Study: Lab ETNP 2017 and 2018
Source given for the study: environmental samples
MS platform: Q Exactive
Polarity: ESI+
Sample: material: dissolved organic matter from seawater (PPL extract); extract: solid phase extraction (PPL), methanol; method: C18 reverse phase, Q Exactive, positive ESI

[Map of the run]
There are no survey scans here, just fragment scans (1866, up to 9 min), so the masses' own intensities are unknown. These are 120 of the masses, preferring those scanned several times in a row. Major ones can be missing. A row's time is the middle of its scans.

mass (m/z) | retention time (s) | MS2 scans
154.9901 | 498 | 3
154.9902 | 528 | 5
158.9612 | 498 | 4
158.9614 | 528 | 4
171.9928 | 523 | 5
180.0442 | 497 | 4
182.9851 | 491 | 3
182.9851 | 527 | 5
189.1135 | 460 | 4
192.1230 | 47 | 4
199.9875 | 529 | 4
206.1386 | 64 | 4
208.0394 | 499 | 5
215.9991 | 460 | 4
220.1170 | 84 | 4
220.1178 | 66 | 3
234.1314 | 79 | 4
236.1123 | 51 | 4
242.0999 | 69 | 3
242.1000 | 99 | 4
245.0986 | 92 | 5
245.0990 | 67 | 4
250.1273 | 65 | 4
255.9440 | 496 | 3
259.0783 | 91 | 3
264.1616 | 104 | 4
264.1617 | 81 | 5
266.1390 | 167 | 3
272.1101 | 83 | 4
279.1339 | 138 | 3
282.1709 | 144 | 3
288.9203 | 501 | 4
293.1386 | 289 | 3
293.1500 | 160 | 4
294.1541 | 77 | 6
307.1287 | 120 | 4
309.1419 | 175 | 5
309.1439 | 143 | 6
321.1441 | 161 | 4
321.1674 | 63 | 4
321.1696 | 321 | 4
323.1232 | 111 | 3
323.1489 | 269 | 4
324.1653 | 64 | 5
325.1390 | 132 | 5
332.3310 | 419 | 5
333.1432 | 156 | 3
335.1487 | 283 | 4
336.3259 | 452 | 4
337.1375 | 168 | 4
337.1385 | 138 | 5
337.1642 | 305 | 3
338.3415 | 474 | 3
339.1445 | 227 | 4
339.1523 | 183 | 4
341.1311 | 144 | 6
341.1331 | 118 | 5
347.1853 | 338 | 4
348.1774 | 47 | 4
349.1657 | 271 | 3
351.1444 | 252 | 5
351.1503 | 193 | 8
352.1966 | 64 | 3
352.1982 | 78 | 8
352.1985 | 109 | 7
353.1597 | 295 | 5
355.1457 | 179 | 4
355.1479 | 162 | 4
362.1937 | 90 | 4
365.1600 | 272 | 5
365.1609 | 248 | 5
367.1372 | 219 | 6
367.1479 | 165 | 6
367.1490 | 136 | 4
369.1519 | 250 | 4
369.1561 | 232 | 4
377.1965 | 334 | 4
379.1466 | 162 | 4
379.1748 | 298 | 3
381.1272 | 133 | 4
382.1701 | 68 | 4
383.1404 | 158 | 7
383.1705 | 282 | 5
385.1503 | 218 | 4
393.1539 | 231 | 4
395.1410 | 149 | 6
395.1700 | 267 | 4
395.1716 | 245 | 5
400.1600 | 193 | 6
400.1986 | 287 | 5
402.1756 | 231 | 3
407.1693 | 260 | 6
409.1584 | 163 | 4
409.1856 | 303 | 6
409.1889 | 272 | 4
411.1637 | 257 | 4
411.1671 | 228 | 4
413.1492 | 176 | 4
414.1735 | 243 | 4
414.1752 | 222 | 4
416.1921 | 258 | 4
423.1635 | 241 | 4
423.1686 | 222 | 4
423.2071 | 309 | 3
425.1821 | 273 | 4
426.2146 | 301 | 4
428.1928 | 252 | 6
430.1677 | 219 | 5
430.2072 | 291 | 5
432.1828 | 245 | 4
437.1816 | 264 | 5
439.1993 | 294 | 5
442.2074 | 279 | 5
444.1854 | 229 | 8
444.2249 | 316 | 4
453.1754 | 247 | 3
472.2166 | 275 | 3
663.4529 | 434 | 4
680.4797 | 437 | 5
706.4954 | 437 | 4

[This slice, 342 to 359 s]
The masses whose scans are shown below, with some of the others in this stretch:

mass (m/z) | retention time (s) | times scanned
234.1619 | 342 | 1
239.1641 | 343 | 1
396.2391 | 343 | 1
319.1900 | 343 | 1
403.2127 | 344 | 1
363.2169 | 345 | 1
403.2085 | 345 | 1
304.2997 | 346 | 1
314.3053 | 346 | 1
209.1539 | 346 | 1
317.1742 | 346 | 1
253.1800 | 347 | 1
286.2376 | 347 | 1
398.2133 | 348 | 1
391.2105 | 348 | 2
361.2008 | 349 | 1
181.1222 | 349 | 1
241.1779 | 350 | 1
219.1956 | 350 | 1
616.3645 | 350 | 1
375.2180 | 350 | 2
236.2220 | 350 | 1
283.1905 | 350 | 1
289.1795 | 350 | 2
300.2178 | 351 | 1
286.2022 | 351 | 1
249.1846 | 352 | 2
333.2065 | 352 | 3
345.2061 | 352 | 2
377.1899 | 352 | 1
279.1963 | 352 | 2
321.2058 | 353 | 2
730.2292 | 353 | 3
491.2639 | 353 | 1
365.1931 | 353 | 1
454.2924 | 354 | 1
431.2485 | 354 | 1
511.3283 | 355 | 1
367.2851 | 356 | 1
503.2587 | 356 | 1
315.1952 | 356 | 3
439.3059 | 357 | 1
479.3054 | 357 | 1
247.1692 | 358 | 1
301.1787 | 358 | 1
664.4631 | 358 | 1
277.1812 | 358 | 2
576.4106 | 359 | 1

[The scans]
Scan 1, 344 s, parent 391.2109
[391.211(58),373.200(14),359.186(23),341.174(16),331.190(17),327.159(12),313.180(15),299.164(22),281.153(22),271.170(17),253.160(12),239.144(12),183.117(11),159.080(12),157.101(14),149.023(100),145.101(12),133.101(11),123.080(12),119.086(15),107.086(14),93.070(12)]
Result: Ion formula C22H31O6+; adduct and structure open.
Fragment ions:
  391.211: C22H31O6+ precursor
  373.200: C22H29O5+
  359.186: C21H27O5+
  341.174: C21H25O4+
  331.190: C20H27O4+
  327.159: C20H23O4+
  313.180: C20H25O3+
  299.164: C19H23O3+
  281.153: C19H21O2+
  271.170: C18H23O2+
  253.160: C18H21O+
  239.144: C17H19O+
  183.117: C14H15+
  159.080: C11H11O+
  157.101: C12H13+
  149.023: C8H5O3+
  145.101: C11H13+
  133.101: C10H13+
  123.080: C8H11O+
  119.086: C9H11+
  107.086: C8H11+
  93.070: C7H9+

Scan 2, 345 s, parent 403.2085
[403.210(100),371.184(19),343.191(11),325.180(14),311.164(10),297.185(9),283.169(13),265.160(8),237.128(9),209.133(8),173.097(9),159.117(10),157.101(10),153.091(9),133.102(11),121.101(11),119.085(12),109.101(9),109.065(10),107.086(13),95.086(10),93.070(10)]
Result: Ion formula C23H31O6+; adduct and structure open.
Fragment ions:
  403.210: C23H31O6+ precursor
  371.184: C22H27O5+
  343.191: C21H27O4+
  325.180: C21H25O3+
  311.164: C20H23O3+
  297.185: C20H25O2+
  283.169: C19H23O2+
  265.160: C19H21O+
  237.128: C17H17O+
  209.133: C16H17+
  173.097: C12H13O+
  159.117: C12H15+
  157.101: C12H13+
  153.091: C9H13O2+
  133.102: C10H13+
  121.101: C9H13+
  119.085: C9H11+
  109.101: C8H13+
  109.065: C7H9O+
  107.086: C8H11+
  95.086: C7H11+
  93.070: C7H9+

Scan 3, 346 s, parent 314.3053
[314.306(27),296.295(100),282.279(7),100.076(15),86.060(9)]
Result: Likely formula C19H39NO2 ([M+H]+, ion C19H40NO2+).
Fragment ions:
  314.306: C19H40NO2+ precursor
  296.295: C19H38NO+
  282.279: C18H36NO+
  100.076: C5H10NO+
  86.060: C4H8NO+

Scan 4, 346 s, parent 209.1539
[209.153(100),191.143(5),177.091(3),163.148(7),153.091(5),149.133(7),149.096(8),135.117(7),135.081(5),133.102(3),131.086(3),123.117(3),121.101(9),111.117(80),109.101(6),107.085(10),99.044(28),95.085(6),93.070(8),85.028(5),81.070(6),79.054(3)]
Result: Ion formula C13H21O2+; adduct and structure open.
Fragment ions:
  209.153: C13H21O2+ precursor
  191.143: C13H19O+
  163.148: C12H19+
  153.091: C9H13O2+
  149.133: C11H17+
  149.096: C10H13O+
  135.117: C10H15+
  135.081: C9H11O+
  121.101: C9H13+
  111.117: C8H15+
  109.101: C8H13+
  107.085: C8H11+
  99.044: C5H7O2+
  95.085: C7H11+
  93.070: C7H9+
  85.028: C4H5O2+
  81.070: C6H9+

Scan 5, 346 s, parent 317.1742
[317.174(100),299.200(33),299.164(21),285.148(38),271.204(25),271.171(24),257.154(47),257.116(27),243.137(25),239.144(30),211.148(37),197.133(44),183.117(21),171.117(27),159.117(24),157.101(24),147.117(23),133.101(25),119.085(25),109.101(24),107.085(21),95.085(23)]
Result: Ion formula C19H25O4+; adduct and structure open.
Fragment ions:
  317.174: C19H25O4+ precursor
  299.164: C19H23O3+
  285.148: C18H21O3+
  257.154: C17H21O2+
  257.116: C16H17O3+
  243.137: C16H19O2+
  239.144: C17H19O+
  211.148: C16H19+
  197.133: C15H17+
  183.117: C14H15+
  171.117: C13H15+
  159.117: C12H15+
  157.101: C12H13+
  147.117: C11H15+
  133.101: C10H13+
  119.085: C9H11+
  109.101: C8H13+
  107.085: C8H11+
  95.085: C7H11+

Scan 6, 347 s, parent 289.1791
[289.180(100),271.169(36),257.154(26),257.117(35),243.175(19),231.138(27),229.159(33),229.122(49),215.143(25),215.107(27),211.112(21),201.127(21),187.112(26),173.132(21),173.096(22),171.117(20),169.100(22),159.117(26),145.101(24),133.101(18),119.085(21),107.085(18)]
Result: Ion formula C18H25O3+; adduct and structure open.
Fragment ions:
  289.180: C18H25O3+ precursor
  271.169: C18H23O2+
  257.154: C17H21O2+
  243.175: C17H23O+
  231.138: C15H19O2+
  229.159: C16H21O+
  229.122: C15H17O2+
  215.143: C15H19O+
  215.107: C14H15O2+
  211.112: C15H15O+
  201.127: C14H17O+
  187.112: C13H15O+
  173.132: C13H17+
  173.096: C12H13O+
  171.117: C13H15+
  169.100: C13H13+
  159.117: C12H15+
  145.101: C11H13+
  133.101: C10H13+
  119.085: C9H11+
  107.085: C8H11+

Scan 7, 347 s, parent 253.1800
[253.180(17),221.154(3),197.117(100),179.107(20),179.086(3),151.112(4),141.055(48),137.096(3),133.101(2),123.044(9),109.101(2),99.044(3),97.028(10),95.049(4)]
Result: Likely formula C15H24O3 ([M+H]+, ion C15H25O3+).
Fragment ions:
  253.180: C15H25O3+ precursor
  197.117: C11H17O3+
  179.107: C11H15O2+
  151.112: C10H15O+
  141.055: C7H9O3+
  123.044: C7H7O2+
  97.028: C5H5O2+
  95.049: C6H7O+

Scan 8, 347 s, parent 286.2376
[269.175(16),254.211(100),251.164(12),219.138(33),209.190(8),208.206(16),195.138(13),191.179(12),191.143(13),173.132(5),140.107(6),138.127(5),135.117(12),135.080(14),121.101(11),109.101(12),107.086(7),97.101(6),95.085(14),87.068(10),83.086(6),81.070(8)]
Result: Likely formula C16H31NO3 ([M+H]+, ion C16H32NO3+).
Fragment ions:
  254.211: C15H28NO2+
  209.190: C14H25O+
  208.206: C14H26N+
  191.179: C14H23+
  191.143: C13H19O+
  173.132: C13H17+
  140.107: C8H14NO+
  138.127: C9H16N+
  135.117: C10H15+
  135.080: C9H11O+
  121.101: C9H13+
  109.101: C8H13+
  107.086: C8H11+
  97.101: C7H13+
  95.085: C7H11+
  83.086: C6H11+
  81.070: C6H9+

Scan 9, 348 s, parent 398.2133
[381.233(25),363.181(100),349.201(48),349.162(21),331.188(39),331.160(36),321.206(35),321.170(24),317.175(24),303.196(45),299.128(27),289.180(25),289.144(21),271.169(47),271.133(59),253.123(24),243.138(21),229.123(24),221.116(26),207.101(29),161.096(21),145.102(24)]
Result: Small ions: 145.102 C11H13+. Formula: undetermined. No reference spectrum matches.

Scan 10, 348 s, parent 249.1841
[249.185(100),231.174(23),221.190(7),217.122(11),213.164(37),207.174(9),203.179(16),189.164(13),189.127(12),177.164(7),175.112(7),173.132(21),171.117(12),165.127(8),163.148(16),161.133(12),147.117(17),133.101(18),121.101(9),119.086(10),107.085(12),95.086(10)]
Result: Ion formula C16H25O2+; adduct and structure open.
Fragment ions:
  249.185: C16H25O2+ precursor
  231.174: C16H23O+
  221.190: C15H25O+
  213.164: C16H21+
  207.174: C14H23O+
  203.179: C15H23+
  189.164: C14H21+
  189.127: C13H17O+
  177.164: C13H21+
  175.112: C12H15O+
  173.132: C13H17+
  171.117: C13H15+
  165.127: C11H17O+
  163.148: C12H19+
  161.133: C12H17+
  147.117: C11H15+
  133.101: C10H13+
  121.101: C9H13+
  119.086: C9H11+
  107.085: C8H11+
  95.086: C7H11+

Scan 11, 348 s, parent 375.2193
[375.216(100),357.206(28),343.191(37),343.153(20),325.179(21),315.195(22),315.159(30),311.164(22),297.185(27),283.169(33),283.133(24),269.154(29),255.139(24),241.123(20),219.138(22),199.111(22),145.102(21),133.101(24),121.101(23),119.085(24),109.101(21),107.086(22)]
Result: Ion formula C22H31O5+; adduct and structure open.
Fragment ions:
  375.216: C22H31O5+ precursor
  357.206: C22H29O4+
  343.191: C21H27O4+
  325.179: C21H25O3+
  315.195: C20H27O3+
  315.159: C19H23O4+
  311.164: C20H23O3+
  297.185: C20H25O2+
  283.169: C19H23O2+
  269.154: C18H21O2+
  255.139: C17H19O2+
  241.123: C16H17O2+
  219.138: C14H19O2+
  199.111: C14H15O+
  145.102: C11H13+
  133.101: C10H13+
  121.101: C9H13+
  119.085: C9H11+
  109.101: C8H13+
  107.086: C8H11+

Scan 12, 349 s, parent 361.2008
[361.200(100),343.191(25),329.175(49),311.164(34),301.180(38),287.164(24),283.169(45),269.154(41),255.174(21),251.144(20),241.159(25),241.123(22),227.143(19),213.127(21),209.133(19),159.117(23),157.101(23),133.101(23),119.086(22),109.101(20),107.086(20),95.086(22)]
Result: Ion formula C21H29O5+; adduct and structure open.
Fragment ions:
  361.200: C21H29O5+ precursor
  343.191: C21H27O4+
  329.175: C20H25O4+
  311.164: C20H23O3+
  301.180: C19H25O3+
  287.164: C18H23O3+
  283.169: C19H23O2+
  269.154: C18H21O2+
  255.174: C18H23O+
  251.144: C18H19O+
  241.159: C17H21O+
  241.123: C16H17O2+
  227.143: C16H19O+
  213.127: C15H17O+
  209.133: C16H17+
  159.117: C12H15+
  157.101: C12H13+
  133.101: C10H13+
  119.086: C9H11+
  109.101: C8H13+
  107.086: C8H11+
  95.086: C7H11+

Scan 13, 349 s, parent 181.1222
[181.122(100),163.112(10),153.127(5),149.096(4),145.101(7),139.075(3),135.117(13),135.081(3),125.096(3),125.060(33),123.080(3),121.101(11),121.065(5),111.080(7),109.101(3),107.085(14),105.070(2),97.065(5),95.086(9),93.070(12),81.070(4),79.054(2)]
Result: Likely formula C11H16O2 ([M+H]+, ion C11H17O2+).
Fragment ions:
  181.122: C11H17O2+ precursor
  163.112: C11H15O+
  153.127: C10H17O+
  149.096: C10H13O+
  145.101: C11H13+
  139.075: C8H11O2+
  135.117: C10H15+
  135.081: C9H11O+
  125.096: C8H13O+
  125.060: C7H9O2+
  123.080: C8H11O+
  121.101: C9H13+
  121.065: C8H9O+
  111.080: C7H11O+
  109.101: C8H13+
  107.085: C8H11+
  105.070: C8H9+
  97.065: C6H9O+
  95.086: C7H11+
  93.070: C7H9+
  81.070: C6H9+
  79.054: C6H7+

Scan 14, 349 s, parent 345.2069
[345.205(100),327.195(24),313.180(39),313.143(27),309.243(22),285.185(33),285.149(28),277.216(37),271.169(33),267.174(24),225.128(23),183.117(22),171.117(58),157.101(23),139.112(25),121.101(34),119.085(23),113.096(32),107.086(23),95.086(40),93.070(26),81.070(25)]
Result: Ion formula C21H29O4+; adduct and structure open.
Fragment ions:
  345.205: C21H29O4+ precursor
  327.195: C21H27O3+
  313.180: C20H25O3+
  285.185: C19H25O2+
  285.149: C18H21O3+
  271.169: C18H23O2+
  267.174: C19H23O+
  225.128: C16H17O+
  183.117: C14H15+
  171.117: C13H15+
  157.101: C12H13+
  139.112: C9H15O+
  121.101: C9H13+
  119.085: C9H11+
  113.096: C7H13O+
  107.086: C8H11+
  95.086: C7H11+
  93.070: C7H9+
  81.070: C6H9+

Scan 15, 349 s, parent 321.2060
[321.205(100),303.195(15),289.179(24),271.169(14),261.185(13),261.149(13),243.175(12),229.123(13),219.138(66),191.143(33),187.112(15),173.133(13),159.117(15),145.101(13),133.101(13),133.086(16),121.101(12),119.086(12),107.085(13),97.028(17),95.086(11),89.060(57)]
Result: Ion formula C19H29O4+; adduct and structure open.
Fragment ions:
  321.205: C19H29O4+ precursor
  303.195: C19H27O3+
  289.179: C18H25O3+
  271.169: C18H23O2+
  261.185: C17H25O2+
  261.149: C16H21O3+
  243.175: C17H23O+
  219.138: C14H19O2+
  191.143: C13H19O+
  187.112: C13H15O+
  173.133: C13H17+
  159.117: C12H15+
  145.101: C11H13+
  133.101: C10H13+
  121.101: C9H13+
  119.086: C9H11+
  107.085: C8H11+
  97.028: C5H5O2+
  95.086: C7H11+

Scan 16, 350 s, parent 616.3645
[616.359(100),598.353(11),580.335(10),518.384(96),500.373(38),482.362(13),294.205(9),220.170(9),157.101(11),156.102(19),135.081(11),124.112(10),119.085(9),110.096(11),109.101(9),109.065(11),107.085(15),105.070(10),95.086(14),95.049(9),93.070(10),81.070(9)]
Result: Precursor loses H2O to 598.353. Small ions: 157.101 C12H13+, 156.102 C8H14NO2+, 135.081 C9H11O+, 124.112 C8H14N+, 119.085 C9H11+, 110.096 C7H12N+, 109.101 C8H13+, 107.085 C8H11+, 105.070 C8H9+, 95.086 C7H11+, 95.049 C6H7O+, 93.070 C7H9+, 81.070 C6H9+. Formula: undetermined. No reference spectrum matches.

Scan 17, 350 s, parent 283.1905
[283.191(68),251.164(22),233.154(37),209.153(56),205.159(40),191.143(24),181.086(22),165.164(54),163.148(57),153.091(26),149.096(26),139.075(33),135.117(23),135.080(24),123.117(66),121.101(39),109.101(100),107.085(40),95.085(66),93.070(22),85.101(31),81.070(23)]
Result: Ion formula C16H27O4+; adduct and structure open.
Fragment ions:
  283.191: C16H27O4+ precursor
  251.164: C15H23O3+
  233.154: C15H21O2+
  209.153: C13H21O2+
  205.159: C14H21O+
  191.143: C13H19O+
  181.086: C10H13O3+
  165.164: C12H21+
  163.148: C12H19+
  153.091: C9H13O2+
  149.096: C10H13O+
  139.075: C8H11O2+
  135.117: C10H15+
  135.080: C9H11O+
  123.117: C9H15+
  121.101: C9H13+
  109.101: C8H13+
  107.085: C8H11+
  95.085: C7H11+
  93.070: C7H9+
  85.101: C6H13+
  81.070: C6H9+

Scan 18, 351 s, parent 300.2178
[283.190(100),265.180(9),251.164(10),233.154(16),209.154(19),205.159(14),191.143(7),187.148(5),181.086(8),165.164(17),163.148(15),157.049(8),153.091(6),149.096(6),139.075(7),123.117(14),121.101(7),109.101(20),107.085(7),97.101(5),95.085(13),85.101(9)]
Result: Likely formula C16H26O4 ([M+NH4]+, ion C16H30NO4+).
Fragment ions:
  283.190: C16H27O4+
  265.180: C16H25O3+
  251.164: C15H23O3+
  233.154: C15H21O2+
  209.154: C13H21O2+
  205.159: C14H21O+
  191.143: C13H19O+
  187.148: C14H19+
  165.164: C12H21+
  163.148: C12H19+
  157.049: C7H9O4+
  153.091: C9H13O2+
  149.096: C10H13O+
  139.075: C8H11O2+
  123.117: C9H15+
  121.101: C9H13+
  109.101: C8H13+
  107.085: C8H11+
  97.101: C7H13+
  95.085: C7H11+
  85.101: C6H13+

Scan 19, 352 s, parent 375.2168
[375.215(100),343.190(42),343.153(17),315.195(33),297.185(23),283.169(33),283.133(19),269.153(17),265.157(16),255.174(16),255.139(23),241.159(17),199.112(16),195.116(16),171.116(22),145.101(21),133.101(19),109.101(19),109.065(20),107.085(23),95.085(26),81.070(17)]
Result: Ion formula C22H31O5+; adduct and structure open.
Fragment ions:
  375.215: C22H31O5+ precursor
  343.190: C21H27O4+
  315.195: C20H27O3+
  297.185: C20H25O2+
  283.169: C19H23O2+
  269.153: C18H21O2+
  255.174: C18H23O+
  255.139: C17H19O2+
  241.159: C17H21O+
  199.112: C14H15O+
  195.116: C15H15+
  171.116: C13H15+
  145.101: C11H13+
  133.101: C10H13+
  109.101: C8H13+
  109.065: C7H9O+
  107.085: C8H11+
  95.085: C7H11+
  81.070: C6H9+

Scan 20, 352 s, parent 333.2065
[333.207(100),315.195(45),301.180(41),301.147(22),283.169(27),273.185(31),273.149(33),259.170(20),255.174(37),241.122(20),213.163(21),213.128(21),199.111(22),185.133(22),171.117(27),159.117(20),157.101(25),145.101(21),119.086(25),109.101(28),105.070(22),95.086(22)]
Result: Ion formula C20H29O4+; adduct and structure open.
Fragment ions:
  333.207: C20H29O4+ precursor
  315.195: C20H27O3+
  301.180: C19H25O3+
  283.169: C19H23O2+
  273.185: C18H25O2+
  273.149: C17H21O3+
  259.170: C17H23O2+
  255.174: C18H23O+
  213.163: C16H21+
  213.128: C15H17O+
  199.111: C14H15O+
  185.133: C14H17+
  171.117: C13H15+
  159.117: C12H15+
  157.101: C12H13+
  145.101: C11H13+
  119.086: C9H11+
  109.101: C8H13+
  105.070: C8H9+
  95.086: C7H11+

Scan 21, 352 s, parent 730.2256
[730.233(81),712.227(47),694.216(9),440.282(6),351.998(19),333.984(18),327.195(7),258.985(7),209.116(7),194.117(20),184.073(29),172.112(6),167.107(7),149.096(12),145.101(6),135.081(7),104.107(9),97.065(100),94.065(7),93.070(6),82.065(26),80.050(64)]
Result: Small ions: 172.112 C12H14N+, 149.096 C10H13O+, 145.101 C11H13+, 135.081 C9H11O+, 104.107 C5H14NO+, 97.065 C6H9O+, 94.065 C6H8N+, 93.070 C7H9+, 82.065 C5H8N+, 80.050 C5H6N+. Formula: undetermined. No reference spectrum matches.

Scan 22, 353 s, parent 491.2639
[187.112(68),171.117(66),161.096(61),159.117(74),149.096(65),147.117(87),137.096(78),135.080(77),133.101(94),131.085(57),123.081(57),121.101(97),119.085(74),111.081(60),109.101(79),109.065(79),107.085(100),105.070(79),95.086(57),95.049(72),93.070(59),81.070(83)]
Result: Ion C27H39O8+; neutral C27H38O8, RDBE 9; structure open.
Fragment ions:
  187.112: C13H15O+
  171.117: C13H15+
  161.096: C11H13O+
  159.117: C12H15+
  149.096: C10H13O+
  147.117: C11H15+
  137.096: C9H13O+
  135.080: C9H11O+
  133.101: C10H13+
  131.085: C10H11+
  123.081: C8H11O+
  121.101: C9H13+
  119.085: C9H11+
  111.081: C7H11O+
  109.101: C8H13+
  109.065: C7H9O+
  107.085: C8H11+
  105.070: C8H9+
  95.086: C7H11+
  95.049: C6H7O+
  93.070: C7H9+
  81.070: C6H9+

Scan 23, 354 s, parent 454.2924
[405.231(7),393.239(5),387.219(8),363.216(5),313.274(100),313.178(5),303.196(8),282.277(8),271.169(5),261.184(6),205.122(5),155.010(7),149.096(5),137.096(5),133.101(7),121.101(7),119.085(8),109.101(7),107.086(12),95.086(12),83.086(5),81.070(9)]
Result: Level 3: LPE 16:0 | C21H44NO7P | [M+H]+. Branching and the place of the chain on the backbone are not determined.
Fragment ions:
  393.239: C19H38O6P+
  313.274: C19H37O3+
  313.178: C13H30O6P+
  303.196: C19H27O3+
  205.122: C13H17O2+
  155.010: C3H8O5P+
  149.096: C10H13O+
  137.096: C9H13O+
  133.101: C10H13+
  121.101: C9H13+
  119.085: C9H11+
  109.101: C8H13+
  107.086: C8H11+
  95.086: C7H11+
  83.086: C6H11+
  81.070: C6H9+

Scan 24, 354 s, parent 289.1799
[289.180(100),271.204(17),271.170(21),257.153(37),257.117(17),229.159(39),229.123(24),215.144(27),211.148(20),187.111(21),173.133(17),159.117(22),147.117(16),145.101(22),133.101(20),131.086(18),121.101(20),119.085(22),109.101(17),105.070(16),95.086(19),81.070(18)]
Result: Ion formula C18H25O3+; adduct and structure open.
Fragment ions:
  289.180: C18H25O3+ precursor
  271.170: C18H23O2+
  257.153: C17H21O2+
  229.159: C16H21O+
  229.123: C15H17O2+
  215.144: C15H19O+
  211.148: C16H19+
  187.111: C13H15O+
  173.133: C13H17+
  159.117: C12H15+
  147.117: C11H15+
  145.101: C11H13+
  133.101: C10H13+
  131.086: C10H11+
  121.101: C9H13+
  119.085: C9H11+
  109.101: C8H13+
  105.070: C8H9+
  95.086: C7H11+
  81.070: C6H9+

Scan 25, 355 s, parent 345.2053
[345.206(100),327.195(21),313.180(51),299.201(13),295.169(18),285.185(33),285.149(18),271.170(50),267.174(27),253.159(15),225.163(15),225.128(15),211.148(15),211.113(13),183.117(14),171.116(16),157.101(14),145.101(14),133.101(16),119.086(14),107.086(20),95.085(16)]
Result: Ion formula C21H29O4+; adduct and structure open.
Fragment ions:
  345.206: C21H29O4+ precursor
  327.195: C21H27O3+
  313.180: C20H25O3+
  299.201: C20H27O2+
  295.169: C20H23O2+
  285.185: C19H25O2+
  285.149: C18H21O3+
  271.170: C18H23O2+
  267.174: C19H23O+
  253.159: C18H21O+
  225.163: C17H21+
  225.128: C16H17O+
  211.148: C16H19+
  211.113: C15H15O+
  183.117: C14H15+
  171.116: C13H15+
  157.101: C12H13+
  145.101: C11H13+
  133.101: C10H13+
  119.086: C9H11+
  107.086: C8H11+
  95.085: C7H11+

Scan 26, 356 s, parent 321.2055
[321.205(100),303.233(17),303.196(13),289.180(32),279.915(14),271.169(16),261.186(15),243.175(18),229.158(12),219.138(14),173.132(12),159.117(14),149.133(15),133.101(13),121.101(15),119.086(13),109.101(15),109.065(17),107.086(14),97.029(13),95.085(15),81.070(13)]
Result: Ion formula C19H29O4+; adduct and structure open.
Fragment ions:
  321.205: C19H29O4+ precursor
  303.196: C19H27O3+
  289.180: C18H25O3+
  271.169: C18H23O2+
  261.186: C17H25O2+
  243.175: C17H23O+
  229.158: C16H21O+
  219.138: C14H19O2+
  173.132: C13H17+
  159.117: C12H15+
  149.133: C11H17+
  133.101: C10H13+
  121.101: C9H13+
  119.086: C9H11+
  109.101: C8H13+
  109.065: C7H9O+
  107.086: C8H11+
  97.029: C5H5O2+
  95.085: C7H11+
  81.070: C6H9+

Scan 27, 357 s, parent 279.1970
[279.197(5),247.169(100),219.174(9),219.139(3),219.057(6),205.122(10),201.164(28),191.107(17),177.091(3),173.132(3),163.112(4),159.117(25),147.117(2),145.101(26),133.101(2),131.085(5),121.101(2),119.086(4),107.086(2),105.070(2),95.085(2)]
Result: Ion formula C17H27O3+; adduct and structure open.
Fragment ions:
  279.197: C17H27O3+ precursor
  247.169: C16H23O2+
  219.174: C15H23O+
  205.122: C13H17O2+
  201.164: C15H21+
  191.107: C12H15O2+
  163.112: C11H15O+
  159.117: C12H15+
  145.101: C11H13+
  131.085: C10H11+

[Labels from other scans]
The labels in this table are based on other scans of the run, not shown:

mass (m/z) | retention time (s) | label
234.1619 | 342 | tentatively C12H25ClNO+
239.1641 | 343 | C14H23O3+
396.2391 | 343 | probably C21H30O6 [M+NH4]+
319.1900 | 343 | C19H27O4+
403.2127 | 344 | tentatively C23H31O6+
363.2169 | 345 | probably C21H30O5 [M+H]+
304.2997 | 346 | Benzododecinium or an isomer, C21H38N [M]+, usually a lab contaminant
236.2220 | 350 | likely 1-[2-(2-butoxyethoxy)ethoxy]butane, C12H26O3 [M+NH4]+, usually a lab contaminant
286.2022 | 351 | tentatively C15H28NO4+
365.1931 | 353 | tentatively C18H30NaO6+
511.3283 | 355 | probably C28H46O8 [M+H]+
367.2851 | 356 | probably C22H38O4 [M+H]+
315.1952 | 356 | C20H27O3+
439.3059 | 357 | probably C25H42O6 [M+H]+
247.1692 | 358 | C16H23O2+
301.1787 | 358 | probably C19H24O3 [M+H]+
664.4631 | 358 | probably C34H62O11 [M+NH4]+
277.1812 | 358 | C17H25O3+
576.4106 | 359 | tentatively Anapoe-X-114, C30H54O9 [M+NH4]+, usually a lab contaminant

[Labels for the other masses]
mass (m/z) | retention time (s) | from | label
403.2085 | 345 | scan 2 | C23H31O6+
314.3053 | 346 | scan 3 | probably C19H39NO2 [M+H]+
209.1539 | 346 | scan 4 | C13H21O2+
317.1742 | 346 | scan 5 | C19H25O4+
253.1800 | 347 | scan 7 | probably C15H24O3 [M+H]+
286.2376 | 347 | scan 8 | probably C16H31NO3 [M+H]+
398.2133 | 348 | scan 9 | unassigned
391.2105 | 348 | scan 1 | C22H31O6+
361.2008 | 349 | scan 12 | C21H29O5+
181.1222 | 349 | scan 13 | probably C11H16O2 [M+H]+
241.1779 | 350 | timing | probably [M+Na]+ of the molecule that gives 236.2220 (likely 1-[2-(2-butoxyethoxy)ethoxy]butane), usually a lab contaminant
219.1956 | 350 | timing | probably [M+H]+ of the molecule that gives 236.2220 (likely 1-[2-(2-butoxyethoxy)ethoxy]butane), usually a lab contaminant
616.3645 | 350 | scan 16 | unassigned
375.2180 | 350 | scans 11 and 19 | C22H31O5+
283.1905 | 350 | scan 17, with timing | probably [M+H]+ of the molecule that gives 300.2178 (C16H26O4)
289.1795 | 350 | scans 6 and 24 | C18H25O3+
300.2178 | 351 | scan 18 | probably C16H26O4 [M+NH4]+
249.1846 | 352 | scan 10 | C16H25O2+
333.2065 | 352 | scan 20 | C20H29O4+
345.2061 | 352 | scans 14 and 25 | C21H29O4+
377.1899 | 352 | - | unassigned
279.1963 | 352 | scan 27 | C17H27O3+
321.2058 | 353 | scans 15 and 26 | C19H29O4+
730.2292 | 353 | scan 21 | unassigned
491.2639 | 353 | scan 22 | C27H39O8+
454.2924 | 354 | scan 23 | LPE 16:0, C21H44NO7P [M+H]+
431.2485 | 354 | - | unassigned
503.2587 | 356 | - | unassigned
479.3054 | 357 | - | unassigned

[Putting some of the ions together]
- At 350 s, 3 masses probably come from one molecule, likely 1-[2-(2-butoxyethoxy)ethoxy]butane (C12H26O3), usually a lab contaminant: 236.2220 [M+NH4]+, 219.1956 [M+H]+ and 241.1779 [M+Na]+.
- At 351 s, 2 masses probably come from one molecule, C16H26O4: 300.2178 [M+NH4]+ and 283.1905 [M+H]+.